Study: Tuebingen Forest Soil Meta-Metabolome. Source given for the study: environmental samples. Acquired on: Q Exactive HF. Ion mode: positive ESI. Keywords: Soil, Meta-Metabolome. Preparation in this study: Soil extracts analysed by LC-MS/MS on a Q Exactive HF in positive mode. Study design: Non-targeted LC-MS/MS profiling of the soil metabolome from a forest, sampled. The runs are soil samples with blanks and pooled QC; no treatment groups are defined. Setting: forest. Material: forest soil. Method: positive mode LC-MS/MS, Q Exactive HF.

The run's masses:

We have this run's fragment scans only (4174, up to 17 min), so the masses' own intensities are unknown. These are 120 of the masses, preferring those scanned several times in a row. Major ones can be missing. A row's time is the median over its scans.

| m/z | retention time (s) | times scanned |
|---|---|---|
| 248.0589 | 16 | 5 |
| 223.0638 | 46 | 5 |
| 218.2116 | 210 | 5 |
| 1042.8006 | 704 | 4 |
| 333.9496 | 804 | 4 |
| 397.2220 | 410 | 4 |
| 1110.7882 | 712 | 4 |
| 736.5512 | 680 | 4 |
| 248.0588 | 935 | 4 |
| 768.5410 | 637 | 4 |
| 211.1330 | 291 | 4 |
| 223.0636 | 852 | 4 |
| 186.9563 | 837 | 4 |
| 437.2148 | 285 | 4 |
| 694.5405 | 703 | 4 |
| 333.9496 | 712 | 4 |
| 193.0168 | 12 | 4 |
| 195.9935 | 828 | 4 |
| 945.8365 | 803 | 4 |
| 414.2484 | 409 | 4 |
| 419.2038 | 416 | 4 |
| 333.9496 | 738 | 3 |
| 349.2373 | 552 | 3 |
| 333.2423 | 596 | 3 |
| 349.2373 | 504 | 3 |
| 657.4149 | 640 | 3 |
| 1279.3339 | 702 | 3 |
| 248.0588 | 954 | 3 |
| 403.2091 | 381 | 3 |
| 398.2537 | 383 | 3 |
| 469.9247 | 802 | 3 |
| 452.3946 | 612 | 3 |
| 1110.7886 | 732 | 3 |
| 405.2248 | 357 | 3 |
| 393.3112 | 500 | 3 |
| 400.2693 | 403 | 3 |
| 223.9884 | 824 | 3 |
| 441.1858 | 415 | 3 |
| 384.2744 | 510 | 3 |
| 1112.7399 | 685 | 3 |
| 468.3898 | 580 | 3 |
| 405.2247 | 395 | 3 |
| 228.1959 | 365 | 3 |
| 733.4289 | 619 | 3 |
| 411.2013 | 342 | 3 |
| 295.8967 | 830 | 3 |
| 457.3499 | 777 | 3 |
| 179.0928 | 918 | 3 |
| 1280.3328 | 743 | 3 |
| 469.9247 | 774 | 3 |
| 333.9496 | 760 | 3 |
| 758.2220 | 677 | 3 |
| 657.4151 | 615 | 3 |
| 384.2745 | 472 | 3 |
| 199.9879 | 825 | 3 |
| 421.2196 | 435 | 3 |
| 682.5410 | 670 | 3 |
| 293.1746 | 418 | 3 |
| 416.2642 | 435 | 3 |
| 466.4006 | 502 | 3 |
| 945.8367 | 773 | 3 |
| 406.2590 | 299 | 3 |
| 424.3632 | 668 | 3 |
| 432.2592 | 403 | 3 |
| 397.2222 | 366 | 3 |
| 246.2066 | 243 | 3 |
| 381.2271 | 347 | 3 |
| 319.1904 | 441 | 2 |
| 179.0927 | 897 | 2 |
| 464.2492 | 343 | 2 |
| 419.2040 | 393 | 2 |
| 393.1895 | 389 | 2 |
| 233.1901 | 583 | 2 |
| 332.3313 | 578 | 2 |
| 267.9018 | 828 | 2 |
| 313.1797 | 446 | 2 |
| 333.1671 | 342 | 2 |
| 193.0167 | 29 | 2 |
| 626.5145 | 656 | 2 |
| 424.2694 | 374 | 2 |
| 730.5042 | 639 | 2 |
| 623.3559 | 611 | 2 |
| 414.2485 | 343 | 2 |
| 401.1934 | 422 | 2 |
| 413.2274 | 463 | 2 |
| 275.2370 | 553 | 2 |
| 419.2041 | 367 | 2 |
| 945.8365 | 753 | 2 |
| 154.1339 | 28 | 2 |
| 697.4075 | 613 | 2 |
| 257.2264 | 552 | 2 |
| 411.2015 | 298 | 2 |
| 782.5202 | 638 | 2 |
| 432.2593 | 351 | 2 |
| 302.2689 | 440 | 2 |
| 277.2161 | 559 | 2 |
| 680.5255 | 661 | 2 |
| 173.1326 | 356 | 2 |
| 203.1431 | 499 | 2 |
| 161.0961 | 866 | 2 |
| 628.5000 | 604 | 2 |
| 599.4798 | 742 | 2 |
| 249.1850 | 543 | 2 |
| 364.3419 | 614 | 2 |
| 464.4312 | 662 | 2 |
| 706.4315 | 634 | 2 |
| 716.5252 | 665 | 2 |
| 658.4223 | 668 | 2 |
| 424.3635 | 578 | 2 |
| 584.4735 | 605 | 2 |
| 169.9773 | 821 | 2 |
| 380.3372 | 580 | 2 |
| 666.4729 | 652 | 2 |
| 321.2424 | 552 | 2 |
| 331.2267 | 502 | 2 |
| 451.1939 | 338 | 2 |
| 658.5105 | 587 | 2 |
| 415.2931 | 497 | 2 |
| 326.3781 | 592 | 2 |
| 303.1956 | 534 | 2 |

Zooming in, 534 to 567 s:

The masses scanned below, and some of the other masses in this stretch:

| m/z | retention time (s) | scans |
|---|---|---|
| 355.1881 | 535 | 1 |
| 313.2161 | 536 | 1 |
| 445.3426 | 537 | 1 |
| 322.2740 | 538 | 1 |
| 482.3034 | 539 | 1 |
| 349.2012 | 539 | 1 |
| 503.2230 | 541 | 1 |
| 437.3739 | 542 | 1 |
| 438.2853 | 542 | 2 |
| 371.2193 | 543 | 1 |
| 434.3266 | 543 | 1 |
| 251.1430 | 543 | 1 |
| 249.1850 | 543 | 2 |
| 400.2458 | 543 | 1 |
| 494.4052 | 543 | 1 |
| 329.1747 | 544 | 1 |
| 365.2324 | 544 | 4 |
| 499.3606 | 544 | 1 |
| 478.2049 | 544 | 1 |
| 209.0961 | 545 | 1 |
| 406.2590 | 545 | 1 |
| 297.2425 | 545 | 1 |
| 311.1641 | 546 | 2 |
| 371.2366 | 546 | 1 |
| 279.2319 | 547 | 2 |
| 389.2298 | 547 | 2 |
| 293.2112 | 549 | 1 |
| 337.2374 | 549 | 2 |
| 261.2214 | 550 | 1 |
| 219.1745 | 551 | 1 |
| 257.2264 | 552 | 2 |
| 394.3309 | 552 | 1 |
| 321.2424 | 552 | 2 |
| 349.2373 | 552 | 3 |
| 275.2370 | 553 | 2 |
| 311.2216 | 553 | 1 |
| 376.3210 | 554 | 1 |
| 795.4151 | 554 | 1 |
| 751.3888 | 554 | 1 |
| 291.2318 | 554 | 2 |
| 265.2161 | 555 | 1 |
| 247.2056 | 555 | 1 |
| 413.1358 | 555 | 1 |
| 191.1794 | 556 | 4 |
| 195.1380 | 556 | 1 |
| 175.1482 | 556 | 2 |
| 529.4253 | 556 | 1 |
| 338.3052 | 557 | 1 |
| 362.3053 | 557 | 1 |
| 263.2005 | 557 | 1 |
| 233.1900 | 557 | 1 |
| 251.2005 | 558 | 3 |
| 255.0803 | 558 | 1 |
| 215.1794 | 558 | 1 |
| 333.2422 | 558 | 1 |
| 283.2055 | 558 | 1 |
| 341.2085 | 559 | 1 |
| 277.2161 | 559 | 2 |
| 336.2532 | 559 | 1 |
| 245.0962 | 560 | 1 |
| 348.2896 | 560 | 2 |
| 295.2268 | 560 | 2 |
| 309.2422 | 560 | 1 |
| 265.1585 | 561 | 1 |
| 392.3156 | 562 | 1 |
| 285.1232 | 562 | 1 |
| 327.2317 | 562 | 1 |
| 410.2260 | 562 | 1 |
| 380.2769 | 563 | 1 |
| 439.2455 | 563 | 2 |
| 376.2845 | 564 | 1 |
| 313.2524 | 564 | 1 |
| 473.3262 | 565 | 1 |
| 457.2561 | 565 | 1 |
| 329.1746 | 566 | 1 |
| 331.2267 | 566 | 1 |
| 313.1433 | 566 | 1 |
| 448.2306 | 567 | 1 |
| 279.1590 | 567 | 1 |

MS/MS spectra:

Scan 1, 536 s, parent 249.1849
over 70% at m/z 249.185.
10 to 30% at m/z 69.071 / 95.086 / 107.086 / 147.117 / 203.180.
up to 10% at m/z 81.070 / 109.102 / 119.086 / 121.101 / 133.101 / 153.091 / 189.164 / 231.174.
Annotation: Composition C16H25O2+; not identified further.
Peak formulas, by exact mass: 249.185 C16H25O2+ precursor; 231.174 C16H23O+ loss of H2O; 203.180 C15H23+ loss of CH2O2; 189.164 C14H21+ loss of C2H4O2; 153.091 C9H13O2+ loss of C7H12; 147.117 C11H15+ loss of C5H10O2; 119.086 C9H11+ loss of C7H14O2; 109.102 C8H13+ loss of C8H12O2; 107.086 C8H11+ loss of C8H14O2; 95.086 C7H11+ loss of C9H14O2; 81.070 C6H9+ loss of C10H16O2; 69.071 C5H9+ loss of C11H16O2

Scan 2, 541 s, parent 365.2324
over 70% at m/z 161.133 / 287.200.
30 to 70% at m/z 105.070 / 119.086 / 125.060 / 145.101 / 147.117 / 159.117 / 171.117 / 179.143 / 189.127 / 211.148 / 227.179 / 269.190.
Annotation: Ion C21H33O5+, likely [M+H]+ of C21H32O5; structure open.
Peak formulas, by exact mass: 287.200 C19H27O2+ loss of C2H6O3; 269.190 C19H25O+; 227.179 C17H23+ loss of C4H10O5; 189.127 C13H17O+ loss of C8H16O4; 179.143 C12H19O+ loss of C9H14O4; 171.117 C13H15+ loss of C8H18O5; 161.133 C12H17+; 159.117 C12H15+; 147.117 C11H15+; 145.101 C11H13+; 125.060 C7H9O2+; 119.086 C9H11+; 105.070 C8H9+

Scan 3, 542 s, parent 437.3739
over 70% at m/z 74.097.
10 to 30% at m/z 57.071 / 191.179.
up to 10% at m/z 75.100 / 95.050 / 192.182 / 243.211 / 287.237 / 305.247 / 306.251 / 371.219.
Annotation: Composition C26H49N2O3+; not identified further. Another ion of the same compound would help confirm this.
Peak formulas, by exact mass: 305.247 C20H33O2+ loss of C6H16N2O; 191.179 C14H23+; 95.050 C6H7O+; 74.097 C4H12N+; 57.071 C4H9+

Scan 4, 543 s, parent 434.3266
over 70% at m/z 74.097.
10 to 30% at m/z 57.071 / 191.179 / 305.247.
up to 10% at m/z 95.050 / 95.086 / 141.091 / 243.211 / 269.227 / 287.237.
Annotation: Tentative composition C26H44NO4+. Another ion of the same compound would help confirm this.
Peak formulas, by exact mass: 305.247 C20H33O2+ loss of C6H11NO2; 287.237 C20H31O+ loss of C6H13NO3; 191.179 C14H23+; 95.050 C6H7O+; 74.097 C4H12N+; 57.071 C4H9+

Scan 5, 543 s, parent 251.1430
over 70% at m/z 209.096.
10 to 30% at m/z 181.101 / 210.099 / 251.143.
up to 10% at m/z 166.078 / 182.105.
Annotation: Composition C18H19O+; not identified further.
Peak formulas, by exact mass: 251.143 C18H19O+ precursor; 209.096 C15H13O+ loss of C3H6; 181.101 C14H13+ loss of C4H6O

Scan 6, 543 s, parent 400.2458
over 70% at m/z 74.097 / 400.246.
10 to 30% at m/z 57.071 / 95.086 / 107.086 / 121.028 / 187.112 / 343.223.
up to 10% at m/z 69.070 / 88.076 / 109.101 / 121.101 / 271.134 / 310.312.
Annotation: Composition C22H35NNaO4+; not identified further. Another ion of the same compound would help confirm this.
Peak formulas, by exact mass: 400.246 C22H35NNaO4+ precursor; 187.112 C13H15O+; 121.028 C7H5O2+; 109.101 C8H13+; 107.086 C8H11+; 95.086 C7H11+; 88.076 C4H10NO+; 74.097 C4H12N+; 69.070 C5H9+; 57.071 C4H9+

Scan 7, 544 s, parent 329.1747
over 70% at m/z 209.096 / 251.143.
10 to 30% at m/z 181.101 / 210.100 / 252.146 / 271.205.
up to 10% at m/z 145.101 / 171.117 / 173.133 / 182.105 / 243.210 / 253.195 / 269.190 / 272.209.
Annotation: Composition C20H25O4+; not identified further.
Peak formulas, by exact mass: 251.143 C18H19O+ loss of C2H6O3; 209.096 C15H13O+ loss of C5H12O3; 181.101 C14H13+ loss of C6H12O4; 173.133 C13H17+ loss of C7H8O4

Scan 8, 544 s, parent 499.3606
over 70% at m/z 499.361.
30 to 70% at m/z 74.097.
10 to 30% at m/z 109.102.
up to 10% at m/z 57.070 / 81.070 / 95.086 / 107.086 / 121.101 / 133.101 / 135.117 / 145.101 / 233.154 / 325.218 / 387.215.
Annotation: Low-mass fragments fit 145.101 C11H13+, 135.117 C10H15+, 109.102 C8H13+, 107.086 C8H11+, 95.086 C7H11+, 81.070 C6H9+, 74.097 C4H12N+, 57.070 C4H9+.

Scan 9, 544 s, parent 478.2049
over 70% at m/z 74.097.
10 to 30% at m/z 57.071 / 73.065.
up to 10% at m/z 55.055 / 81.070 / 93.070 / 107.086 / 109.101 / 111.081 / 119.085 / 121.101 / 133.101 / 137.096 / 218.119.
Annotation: Low-mass fragments fit 137.096 C9H13O+, 111.081 C7H11O+, 109.101 C8H13+, 107.086 C8H11+, 93.070 C7H9+, 81.070 C6H9+, 74.097 C4H12N+.

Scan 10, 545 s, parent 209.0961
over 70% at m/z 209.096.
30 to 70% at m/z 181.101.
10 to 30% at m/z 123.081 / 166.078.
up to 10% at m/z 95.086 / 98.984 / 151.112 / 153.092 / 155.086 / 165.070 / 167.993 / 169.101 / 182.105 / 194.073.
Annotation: Composition C15H13O+; not identified further.
Peak formulas, by exact mass: 209.096 C15H13O+ precursor; 181.101 C14H13+ loss of CO; 166.078 C13H10+•; 165.070 C13H9+ loss of C2H4O; 155.086 C12H11+ loss of C3H2O

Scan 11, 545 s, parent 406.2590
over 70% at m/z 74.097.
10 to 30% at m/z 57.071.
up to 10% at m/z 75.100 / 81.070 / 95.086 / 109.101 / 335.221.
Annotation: Composition C23H36NO5+; not identified further. Another ion of the same compound would help confirm this.
Peak formulas, by exact mass: 74.097 C4H12N+; 57.071 C4H9+

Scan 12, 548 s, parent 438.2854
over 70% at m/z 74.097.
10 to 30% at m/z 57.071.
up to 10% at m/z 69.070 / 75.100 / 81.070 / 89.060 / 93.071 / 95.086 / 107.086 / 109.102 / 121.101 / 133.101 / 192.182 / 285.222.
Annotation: Composition C24H40NO6+; not identified further.
Peak formulas, by exact mass: 285.222 C20H29O+ loss of C4H11NO5; 109.102 C8H13+; 107.086 C8H11+; 95.086 C7H11+; 93.071 C7H9+; 81.070 C6H9+; 69.070 C5H9+; 57.071 C4H9+

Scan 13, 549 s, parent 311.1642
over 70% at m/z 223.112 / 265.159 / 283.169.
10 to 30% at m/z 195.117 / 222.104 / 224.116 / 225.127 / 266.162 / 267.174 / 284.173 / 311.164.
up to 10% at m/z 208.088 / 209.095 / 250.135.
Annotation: Composition C20H23O3+; not identified further.
Peak formulas, by exact mass: 311.164 C20H23O3+ precursor; 283.169 C19H23O2+ loss of CO; 267.174 C19H23O+ loss of CO2; 265.159 C19H21O+ loss of CH2O2; 225.127 C16H17O+ loss of C4H6O2; 223.112 C16H15O+ loss of C4H8O2; 222.104 C16H14O+•; 195.117 C15H15+ loss of C5H8O3

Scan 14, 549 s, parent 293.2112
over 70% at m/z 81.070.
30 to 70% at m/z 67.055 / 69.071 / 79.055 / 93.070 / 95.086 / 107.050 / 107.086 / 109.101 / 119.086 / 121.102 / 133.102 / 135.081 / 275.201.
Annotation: Composition C18H29O3+; not identified further. Class: Fatty Acyls.
Peak formulas, by exact mass: 275.201 C18H27O2+ loss of H2O; 135.081 C9H11O+ loss of C9H18O2; 119.086 C9H11+ loss of C9H18O3; 109.101 C8H13+ loss of C10H16O3; 107.086 C8H11+ loss of C10H18O3; 107.050 C7H7O+ loss of C11H22O2; 95.086 C7H11+ loss of C11H18O3; 93.070 C7H9+; 81.070 C6H9+; 79.055 C6H7+; 69.071 C5H9+; 67.055 C5H7+

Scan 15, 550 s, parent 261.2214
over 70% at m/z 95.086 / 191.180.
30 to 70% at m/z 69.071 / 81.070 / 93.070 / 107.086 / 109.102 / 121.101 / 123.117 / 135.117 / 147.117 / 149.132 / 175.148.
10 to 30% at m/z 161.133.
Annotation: Composition C18H29O+; not identified further. Class: Fatty Acyls.
Peak formulas, by exact mass: 191.180 C14H23+ loss of C4H6O; 175.148 C13H19+ loss of C5H10O; 161.133 C12H17+ loss of C6H12O; 149.132 C11H17+ loss of C7H12O; 147.117 C11H15+ loss of C7H14O; 135.117 C10H15+ loss of C8H14O; 123.117 C9H15+ loss of C9H14O; 109.102 C8H13+ loss of C10H16O; 107.086 C8H11+ loss of C10H18O; 95.086 C7H11+ loss of C11H18O; 93.070 C7H9+ loss of C11H20O; 81.070 C6H9+ loss of C12H20O; 69.071 C5H9+ loss of C13H20O

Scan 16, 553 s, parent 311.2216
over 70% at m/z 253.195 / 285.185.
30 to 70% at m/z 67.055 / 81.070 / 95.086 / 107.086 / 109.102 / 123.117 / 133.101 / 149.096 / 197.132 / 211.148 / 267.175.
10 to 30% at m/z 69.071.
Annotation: Composition C18H31O4+; not identified further.
Peak formulas, by exact mass: 211.148 C16H19+; 197.132 C15H17+; 149.096 C10H13O+ loss of C8H18O3; 123.117 C9H15+ loss of C9H16O4; 109.102 C8H13+; 107.086 C8H11+; 95.086 C7H11+; 81.070 C6H9+; 69.071 C5H9+; 67.055 C5H7+

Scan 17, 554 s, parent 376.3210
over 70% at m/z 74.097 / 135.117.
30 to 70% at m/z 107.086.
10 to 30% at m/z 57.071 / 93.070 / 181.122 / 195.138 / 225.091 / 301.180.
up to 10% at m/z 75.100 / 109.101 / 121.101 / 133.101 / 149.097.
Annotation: Tentative composition C24H42NO2+.
Peak formulas, by exact mass: 195.138 C12H19O2+ loss of C12H23N; 181.122 C11H17O2+ loss of C13H25N; 149.097 C10H13O+; 135.117 C10H15+; 109.101 C8H13+; 107.086 C8H11+; 93.070 C7H9+; 74.097 C4H12N+; 57.071 C4H9+

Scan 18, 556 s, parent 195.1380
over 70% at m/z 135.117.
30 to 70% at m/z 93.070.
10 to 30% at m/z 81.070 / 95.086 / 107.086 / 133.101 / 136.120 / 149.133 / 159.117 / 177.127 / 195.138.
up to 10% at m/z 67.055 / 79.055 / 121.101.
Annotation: Composition C12H19O2+; not identified further.
Peak formulas, by exact mass: 195.138 C12H19O2+ precursor; 177.127 C12H17O+ loss of H2O; 159.117 C12H15+ loss of 2 H2O; 149.133 C11H17+ loss of CH2O2; 135.117 C10H15+ loss of C2H4O2; 107.086 C8H11+ loss of C4H8O2; 95.086 C7H11+ loss of C5H8O2; 93.070 C7H9+ loss of C5H10O2; 81.070 C6H9+ loss of C6H10O2; 79.055 C6H7+ loss of C6H12O2; 67.055 C5H7+ loss of C7H12O2

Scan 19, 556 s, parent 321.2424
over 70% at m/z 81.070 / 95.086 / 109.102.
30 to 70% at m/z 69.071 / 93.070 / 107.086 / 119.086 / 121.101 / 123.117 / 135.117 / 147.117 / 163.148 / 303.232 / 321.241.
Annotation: Composition C20H33O3+; not identified further. Class: Prenol lipids.
Peak formulas, by exact mass: 321.241 C20H33O3+ precursor; 303.232 C20H31O2+ loss of H2O; 163.148 C12H19+ loss of C8H14O3; 147.117 C11H15+ loss of C9H18O3; 135.117 C10H15+ loss of C10H18O3; 123.117 C9H15+ loss of C11H18O3; 119.086 C9H11+; 109.102 C8H13+; 107.086 C8H11+; 95.086 C7H11+; 93.070 C7H9+; 81.070 C6H9+; 69.071 C5H9+

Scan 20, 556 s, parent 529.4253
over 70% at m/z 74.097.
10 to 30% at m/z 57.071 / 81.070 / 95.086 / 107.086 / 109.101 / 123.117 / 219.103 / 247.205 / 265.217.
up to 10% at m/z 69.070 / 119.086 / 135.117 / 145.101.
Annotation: Low-mass fragments fit 135.117 C10H15+, 123.117 C9H15+, 119.086 C9H11+, 109.101 C8H13+, 107.086 C8H11+, 95.086 C7H11+, 81.070 C6H9+, 74.097 C4H12N+, 69.070 C5H9+.

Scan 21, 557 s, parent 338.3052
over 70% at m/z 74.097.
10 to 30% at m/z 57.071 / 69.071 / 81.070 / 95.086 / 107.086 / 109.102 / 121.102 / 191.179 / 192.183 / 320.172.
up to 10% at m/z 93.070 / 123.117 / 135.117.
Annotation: Composition C21H40NO2+; not identified further.
Peak formulas, by exact mass: 191.179 C14H23+ loss of C7H17NO2; 135.117 C10H15+; 123.117 C9H15+; 109.102 C8H13+; 107.086 C8H11+; 95.086 C7H11+; 93.070 C7H9+; 81.070 C6H9+; 69.071 C5H9+; 57.071 C4H9+

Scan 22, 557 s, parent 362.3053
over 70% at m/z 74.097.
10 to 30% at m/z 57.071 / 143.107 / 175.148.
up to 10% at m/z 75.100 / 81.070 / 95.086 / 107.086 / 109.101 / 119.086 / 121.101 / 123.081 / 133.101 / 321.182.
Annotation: Composition C23H40NO2+; not identified further.
Peak formulas, by exact mass: 175.148 C13H19+ loss of C10H21NO2; 143.107 C8H15O2+; 119.086 C9H11+; 95.086 C7H11+; 57.071 C4H9+

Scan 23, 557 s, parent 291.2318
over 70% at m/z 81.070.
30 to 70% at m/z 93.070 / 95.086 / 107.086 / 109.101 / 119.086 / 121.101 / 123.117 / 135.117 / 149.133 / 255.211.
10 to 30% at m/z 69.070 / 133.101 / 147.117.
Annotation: Composition C19H31O2+; not identified further.
Peak formulas, by exact mass: 255.211 C19H27+ loss of 2 H2O; 149.133 C11H17+ loss of C8H14O2; 147.117 C11H15+ loss of C8H16O2; 135.117 C10H15+ loss of C9H16O2; 123.117 C9H15+ loss of C10H16O2; 119.086 C9H11+ loss of C10H20O2; 109.101 C8H13+ loss of C11H18O2; 107.086 C8H11+ loss of C11H20O2; 95.086 C7H11+ loss of C12H20O2; 93.070 C7H9+ loss of C12H22O2; 81.070 C6H9+; 69.070 C5H9+

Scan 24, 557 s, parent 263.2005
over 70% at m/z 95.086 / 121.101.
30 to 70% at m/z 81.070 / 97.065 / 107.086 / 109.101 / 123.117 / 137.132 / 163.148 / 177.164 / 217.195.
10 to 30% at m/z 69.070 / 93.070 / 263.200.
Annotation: Composition C17H27O2+; not identified further.
Peak formulas, by exact mass: 263.200 C17H27O2+ precursor; 217.195 C16H25+ loss of CH2O2; 177.164 C13H21+ loss of C4H6O2; 163.148 C12H19+ loss of C5H8O2; 137.132 C10H17+ loss of C7H10O2; 123.117 C9H15+ loss of C8H12O2; 109.101 C8H13+ loss of C9H14O2; 107.086 C8H11+ loss of C9H16O2; 97.065 C6H9O+ loss of C11H18O; 95.086 C7H11+ loss of C10H16O2; 93.070 C7H9+ loss of C10H18O2; 81.070 C6H9+ loss of C11H18O2; 69.070 C5H9+ loss of C12H18O2

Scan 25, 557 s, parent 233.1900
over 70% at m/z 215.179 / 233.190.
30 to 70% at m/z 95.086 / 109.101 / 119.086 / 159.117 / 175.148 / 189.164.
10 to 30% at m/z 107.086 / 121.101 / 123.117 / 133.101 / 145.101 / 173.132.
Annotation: Composition C16H25O+; not identified further.
Peak formulas, by exact mass: 233.190 C16H25O+ precursor; 215.179 C16H23+ loss of H2O; 189.164 C14H21+ loss of C2H4O; 175.148 C13H19+ loss of C3H6O; 173.132 C13H17+ loss of C3H8O; 159.117 C12H15+ loss of C4H10O; 145.101 C11H13+ loss of C5H12O; 123.117 C9H15+ loss of C7H10O; 119.086 C9H11+ loss of C7H14O; 109.101 C8H13+ loss of C8H12O; 107.086 C8H11+ loss of C8H14O; 95.086 C7H11+ loss of C9H14O

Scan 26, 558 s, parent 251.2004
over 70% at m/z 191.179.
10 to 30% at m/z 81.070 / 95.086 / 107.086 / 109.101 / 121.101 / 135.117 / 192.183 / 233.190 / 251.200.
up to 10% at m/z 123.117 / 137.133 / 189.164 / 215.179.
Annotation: Ion C16H27O2+, likely [M+H]+ of C16H26O2; structure open.
Peak formulas, by exact mass: 251.200 C16H27O2+ precursor; 233.190 C16H25O+ loss of H2O; 215.179 C16H23+ loss of 2 H2O; 191.179 C14H23+ loss of C2H4O2; 189.164 C14H21+ loss of C2H6O2; 137.133 C10H17+ loss of C6H10O2; 135.117 C10H15+ loss of C6H12O2; 123.117 C9H15+ loss of C7H12O2; 109.101 C8H13+ loss of C8H14O2; 107.086 C8H11+ loss of C8H16O2; 95.086 C7H11+ loss of C9H16O2; 81.070 C6H9+ loss of C10H18O2
Possible structures for C16H26O2 [M+H]+ (probability): Sclareolide, CC1(C)CCCC2(C)C1CCC1(C)OC(=O)CC12 0.38; CC1CCC2C(C)(C)CCCC23CC(=O)OC13C 0.04; CC1CC2C(C)(C)CCCC2(C)C2CC(=O)OC12 0.04; CC1CCCC2(C)C1CCC(C)C21CCC(=O)O1 0.03; none of these 0.51

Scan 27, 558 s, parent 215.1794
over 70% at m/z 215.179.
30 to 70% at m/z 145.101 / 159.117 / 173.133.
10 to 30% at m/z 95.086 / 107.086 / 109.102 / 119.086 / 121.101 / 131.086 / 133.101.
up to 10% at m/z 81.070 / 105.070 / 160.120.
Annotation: Composition C16H23+; not identified further.
Peak formulas, by exact mass: 215.179 C16H23+ precursor; 173.133 C13H17+ loss of C3H6; 159.117 C12H15+ loss of C4H8; 145.101 C11H13+ loss of C5H10; 131.086 C10H11+ loss of C6H12; 119.086 C9H11+ loss of C7H12; 109.102 C8H13+ loss of C8H10; 107.086 C8H11+ loss of C8H12; 105.070 C8H9+ loss of C8H14; 95.086 C7H11+ loss of C9H12; 81.070 C6H9+ loss of C10H14

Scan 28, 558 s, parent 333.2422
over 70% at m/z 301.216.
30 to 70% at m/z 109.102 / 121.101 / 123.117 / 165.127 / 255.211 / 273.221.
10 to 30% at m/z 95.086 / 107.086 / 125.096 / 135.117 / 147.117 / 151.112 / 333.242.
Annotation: Ion C21H33O3+, likely [M+H]+ of C21H32O3; structure open. Class: Prenol lipids.
Peak formulas, by exact mass: 333.242 C21H33O3+ precursor; 301.216 C20H29O2+ loss of CH4O; 273.221 C19H29O+ loss of C2H4O2; 255.211 C19H27+ loss of C2H6O3; 165.127 C11H17O+ loss of C10H16O2; 151.112 C10H15O+ loss of C11H18O2; 147.117 C11H15+ loss of C10H18O3; 135.117 C10H15+ loss of C11H18O3; 125.096 C8H13O+; 123.117 C9H15+; 109.102 C8H13+; 107.086 C8H11+; 95.086 C7H11+
Possible structures for C21H32O3 [M+H]+ (probability): COC(=O)C1(C)CCCC2(C)C3CCC(C(C)C)C(=O)C3=CCC12 0.07; C=CC1(C)CCC2C3(C)CCCC(C)(C(=O)OC)C3CC3OC32C1 0.05; Isosteviol, methyl ester, COC(=O)C1(C)CCCC2(C)C3CCC4(C)CC3(CCC12)CC4=O 0.04; C=CC1(C)CCC2(CCC3C(C)(C(=O)OC)CCCC3(C)C2=O)C1 0.04; C=CC1(C)CC23CCC4C(C)(C(=O)OC)CCCC4(C)C2CC1O3 0.04; none of these 0.76

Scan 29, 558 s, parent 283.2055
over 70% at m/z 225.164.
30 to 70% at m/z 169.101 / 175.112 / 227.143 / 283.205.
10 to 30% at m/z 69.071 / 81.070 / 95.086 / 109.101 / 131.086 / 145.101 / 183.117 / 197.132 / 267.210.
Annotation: Composition C20H27O+; not identified further.
Peak formulas, by exact mass: 283.205 C20H27O+ precursor; 227.143 C16H19O+ loss of C4H8; 225.164 C17H21+ loss of C3H6O; 197.132 C15H17+ loss of C5H10O; 183.117 C14H15+ loss of C6H12O; 175.112 C12H15O+ loss of C8H12; 169.101 C13H13+ loss of C7H14O; 145.101 C11H13+ loss of C9H14O; 131.086 C10H11+ loss of C10H16O; 109.101 C8H13+ loss of C12H14O; 95.086 C7H11+ loss of C13H16O; 81.070 C6H9+; 69.071 C5H9+

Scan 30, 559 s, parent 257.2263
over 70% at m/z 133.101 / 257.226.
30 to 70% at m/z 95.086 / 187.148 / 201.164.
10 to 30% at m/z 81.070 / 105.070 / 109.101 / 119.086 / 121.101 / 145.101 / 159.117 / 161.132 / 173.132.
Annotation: Composition C19H29+; not identified further.
Peak formulas, by exact mass: 257.226 C19H29+ precursor; 201.164 C15H21+ loss of C4H8; 187.148 C14H19+ loss of C5H10; 173.132 C13H17+ loss of C6H12; 161.132 C12H17+ loss of C7H12; 159.117 C12H15+ loss of C7H14; 145.101 C11H13+ loss of C8H16; 119.086 C9H11+ loss of C10H18; 109.101 C8H13+ loss of C11H16; 105.070 C8H9+ loss of C11H20; 95.086 C7H11+ loss of C12H18; 81.070 C6H9+ loss of C13H20

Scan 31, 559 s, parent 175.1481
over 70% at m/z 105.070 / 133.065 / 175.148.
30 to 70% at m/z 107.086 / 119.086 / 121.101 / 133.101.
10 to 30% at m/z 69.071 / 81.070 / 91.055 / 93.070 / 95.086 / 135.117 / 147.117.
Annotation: Composition C13H19+; not identified further.
Peak formulas, by exact mass: 175.148 C13H19+ precursor; 147.117 C11H15+ loss of C2H4; 135.117 C10H15+ loss of C3H4; 119.086 C9H11+ loss of C4H8; 107.086 C8H11+ loss of C5H8; 105.070 C8H9+ loss of C5H10; 95.086 C7H11+ loss of C6H8; 93.070 C7H9+ loss of C6H10; 91.055 C7H7+ loss of C6H12; 81.070 C6H9+ loss of C7H10; 69.071 C5H9+ loss of C8H10

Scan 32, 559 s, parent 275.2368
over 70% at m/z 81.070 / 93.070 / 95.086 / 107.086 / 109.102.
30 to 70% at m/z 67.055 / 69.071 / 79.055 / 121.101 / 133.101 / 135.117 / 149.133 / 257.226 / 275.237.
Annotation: Composition C19H31O+; not identified further.
Peak formulas, by exact mass: 275.237 C19H31O+ precursor; 257.226 C19H29+ loss of H2O; 149.133 C11H17+ loss of C8H14O; 135.117 C10H15+ loss of C9H16O; 109.102 C8H13+ loss of C11H18O; 107.086 C8H11+ loss of C11H20O; 95.086 C7H11+ loss of C12H20O; 93.070 C7H9+ loss of C12H22O; 81.070 C6H9+ loss of C13H22O; 79.055 C6H7+ loss of C13H24O; 69.071 C5H9+; 67.055 C5H7+

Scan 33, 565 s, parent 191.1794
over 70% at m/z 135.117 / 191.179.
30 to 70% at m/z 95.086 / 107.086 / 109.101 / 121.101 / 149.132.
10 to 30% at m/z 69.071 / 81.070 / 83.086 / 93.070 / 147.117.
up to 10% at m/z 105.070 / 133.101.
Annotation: Composition C14H23+; not identified further.
Peak formulas, by exact mass: 191.179 C14H23+ precursor; 149.132 C11H17+ loss of C3H6; 147.117 C11H15+ loss of C3H8; 135.117 C10H15+ loss of C4H8; 109.101 C8H13+ loss of C6H10; 107.086 C8H11+ loss of C6H12; 105.070 C8H9+ loss of C6H14; 95.086 C7H11+ loss of C7H12; 93.070 C7H9+ loss of C7H14; 83.086 C6H11+ loss of C8H12; 81.070 C6H9+ loss of C8H14; 69.071 C5H9+ loss of C9H14

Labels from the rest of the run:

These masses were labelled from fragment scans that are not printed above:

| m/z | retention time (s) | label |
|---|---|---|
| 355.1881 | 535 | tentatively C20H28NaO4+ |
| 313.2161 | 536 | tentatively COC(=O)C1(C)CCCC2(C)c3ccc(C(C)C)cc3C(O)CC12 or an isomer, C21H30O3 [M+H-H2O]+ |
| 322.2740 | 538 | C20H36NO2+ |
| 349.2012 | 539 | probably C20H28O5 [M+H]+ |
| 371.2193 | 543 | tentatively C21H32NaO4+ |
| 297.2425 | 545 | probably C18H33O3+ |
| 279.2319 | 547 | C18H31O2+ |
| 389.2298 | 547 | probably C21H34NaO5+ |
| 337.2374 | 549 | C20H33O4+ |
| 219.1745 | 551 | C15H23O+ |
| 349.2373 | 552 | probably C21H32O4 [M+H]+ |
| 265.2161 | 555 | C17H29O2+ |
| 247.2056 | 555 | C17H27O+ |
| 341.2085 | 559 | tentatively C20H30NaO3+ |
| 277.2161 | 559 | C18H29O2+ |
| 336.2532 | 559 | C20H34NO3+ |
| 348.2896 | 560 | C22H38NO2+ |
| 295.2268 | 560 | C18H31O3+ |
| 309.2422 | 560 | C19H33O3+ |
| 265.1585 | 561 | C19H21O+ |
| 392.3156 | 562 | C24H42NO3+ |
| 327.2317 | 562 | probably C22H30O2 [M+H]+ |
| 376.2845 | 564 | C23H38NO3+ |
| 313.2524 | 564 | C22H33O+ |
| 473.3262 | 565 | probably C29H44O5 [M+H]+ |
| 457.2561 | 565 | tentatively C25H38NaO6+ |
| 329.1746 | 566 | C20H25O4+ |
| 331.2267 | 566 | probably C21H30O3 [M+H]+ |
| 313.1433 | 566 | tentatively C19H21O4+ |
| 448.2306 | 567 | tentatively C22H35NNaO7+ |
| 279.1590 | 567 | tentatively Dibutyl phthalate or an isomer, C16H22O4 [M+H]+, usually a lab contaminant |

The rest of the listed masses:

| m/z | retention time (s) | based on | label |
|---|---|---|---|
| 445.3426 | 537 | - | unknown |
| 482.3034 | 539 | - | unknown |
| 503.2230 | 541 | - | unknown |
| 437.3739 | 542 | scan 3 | probably C26H49N2O3+ |
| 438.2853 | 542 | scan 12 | C24H40NO6+ |
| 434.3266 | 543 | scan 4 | tentatively C26H44NO4+ |
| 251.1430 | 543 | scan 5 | C18H19O+ |
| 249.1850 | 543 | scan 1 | C16H25O2+ |
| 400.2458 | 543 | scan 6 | probably C22H35NNaO4+ |
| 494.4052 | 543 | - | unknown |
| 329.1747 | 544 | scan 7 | C20H25O4+ |
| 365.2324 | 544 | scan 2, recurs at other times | probably C21H32O5 [M+H]+ (perhaps background, or a peak's tail) |
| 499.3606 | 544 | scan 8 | unknown |
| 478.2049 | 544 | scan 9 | unknown |
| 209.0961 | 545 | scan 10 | C15H13O+ |
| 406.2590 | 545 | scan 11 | probably C23H36NO5+ |
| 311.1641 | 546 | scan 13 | C20H23O3+ |
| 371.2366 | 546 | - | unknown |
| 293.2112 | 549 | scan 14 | C18H29O3+ |
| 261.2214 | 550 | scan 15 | C18H29O+ |
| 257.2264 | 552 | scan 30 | C19H29+ |
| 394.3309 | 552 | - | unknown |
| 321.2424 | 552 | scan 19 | C20H33O3+ |
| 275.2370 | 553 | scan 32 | C19H31O+ |
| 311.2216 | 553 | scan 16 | C18H31O4+ |
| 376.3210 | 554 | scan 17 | tentatively C24H42NO2+ |
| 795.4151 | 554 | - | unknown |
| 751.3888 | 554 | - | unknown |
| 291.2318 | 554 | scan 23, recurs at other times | C19H31O2+ (perhaps background, or a peak's tail) |
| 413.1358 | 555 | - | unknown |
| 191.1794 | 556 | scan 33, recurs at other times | C14H23+ (perhaps background, or a peak's tail) |
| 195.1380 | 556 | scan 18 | C12H19O2+ |
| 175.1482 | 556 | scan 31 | C13H19+ |
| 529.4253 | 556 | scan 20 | unknown |
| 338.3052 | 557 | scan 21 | C21H40NO2+ |
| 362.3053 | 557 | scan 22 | C23H40NO2+ |
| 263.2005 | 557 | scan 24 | C17H27O2+ |
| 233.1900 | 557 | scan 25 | C16H25O+ |
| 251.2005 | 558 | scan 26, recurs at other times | probably C16H26O2 [M+H]+ (perhaps background, or a peak's tail) |
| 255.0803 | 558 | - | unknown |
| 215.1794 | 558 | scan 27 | C16H23+ |
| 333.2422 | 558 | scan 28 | probably C21H32O3 [M+H]+ |
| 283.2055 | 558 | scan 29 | C20H27O+ |
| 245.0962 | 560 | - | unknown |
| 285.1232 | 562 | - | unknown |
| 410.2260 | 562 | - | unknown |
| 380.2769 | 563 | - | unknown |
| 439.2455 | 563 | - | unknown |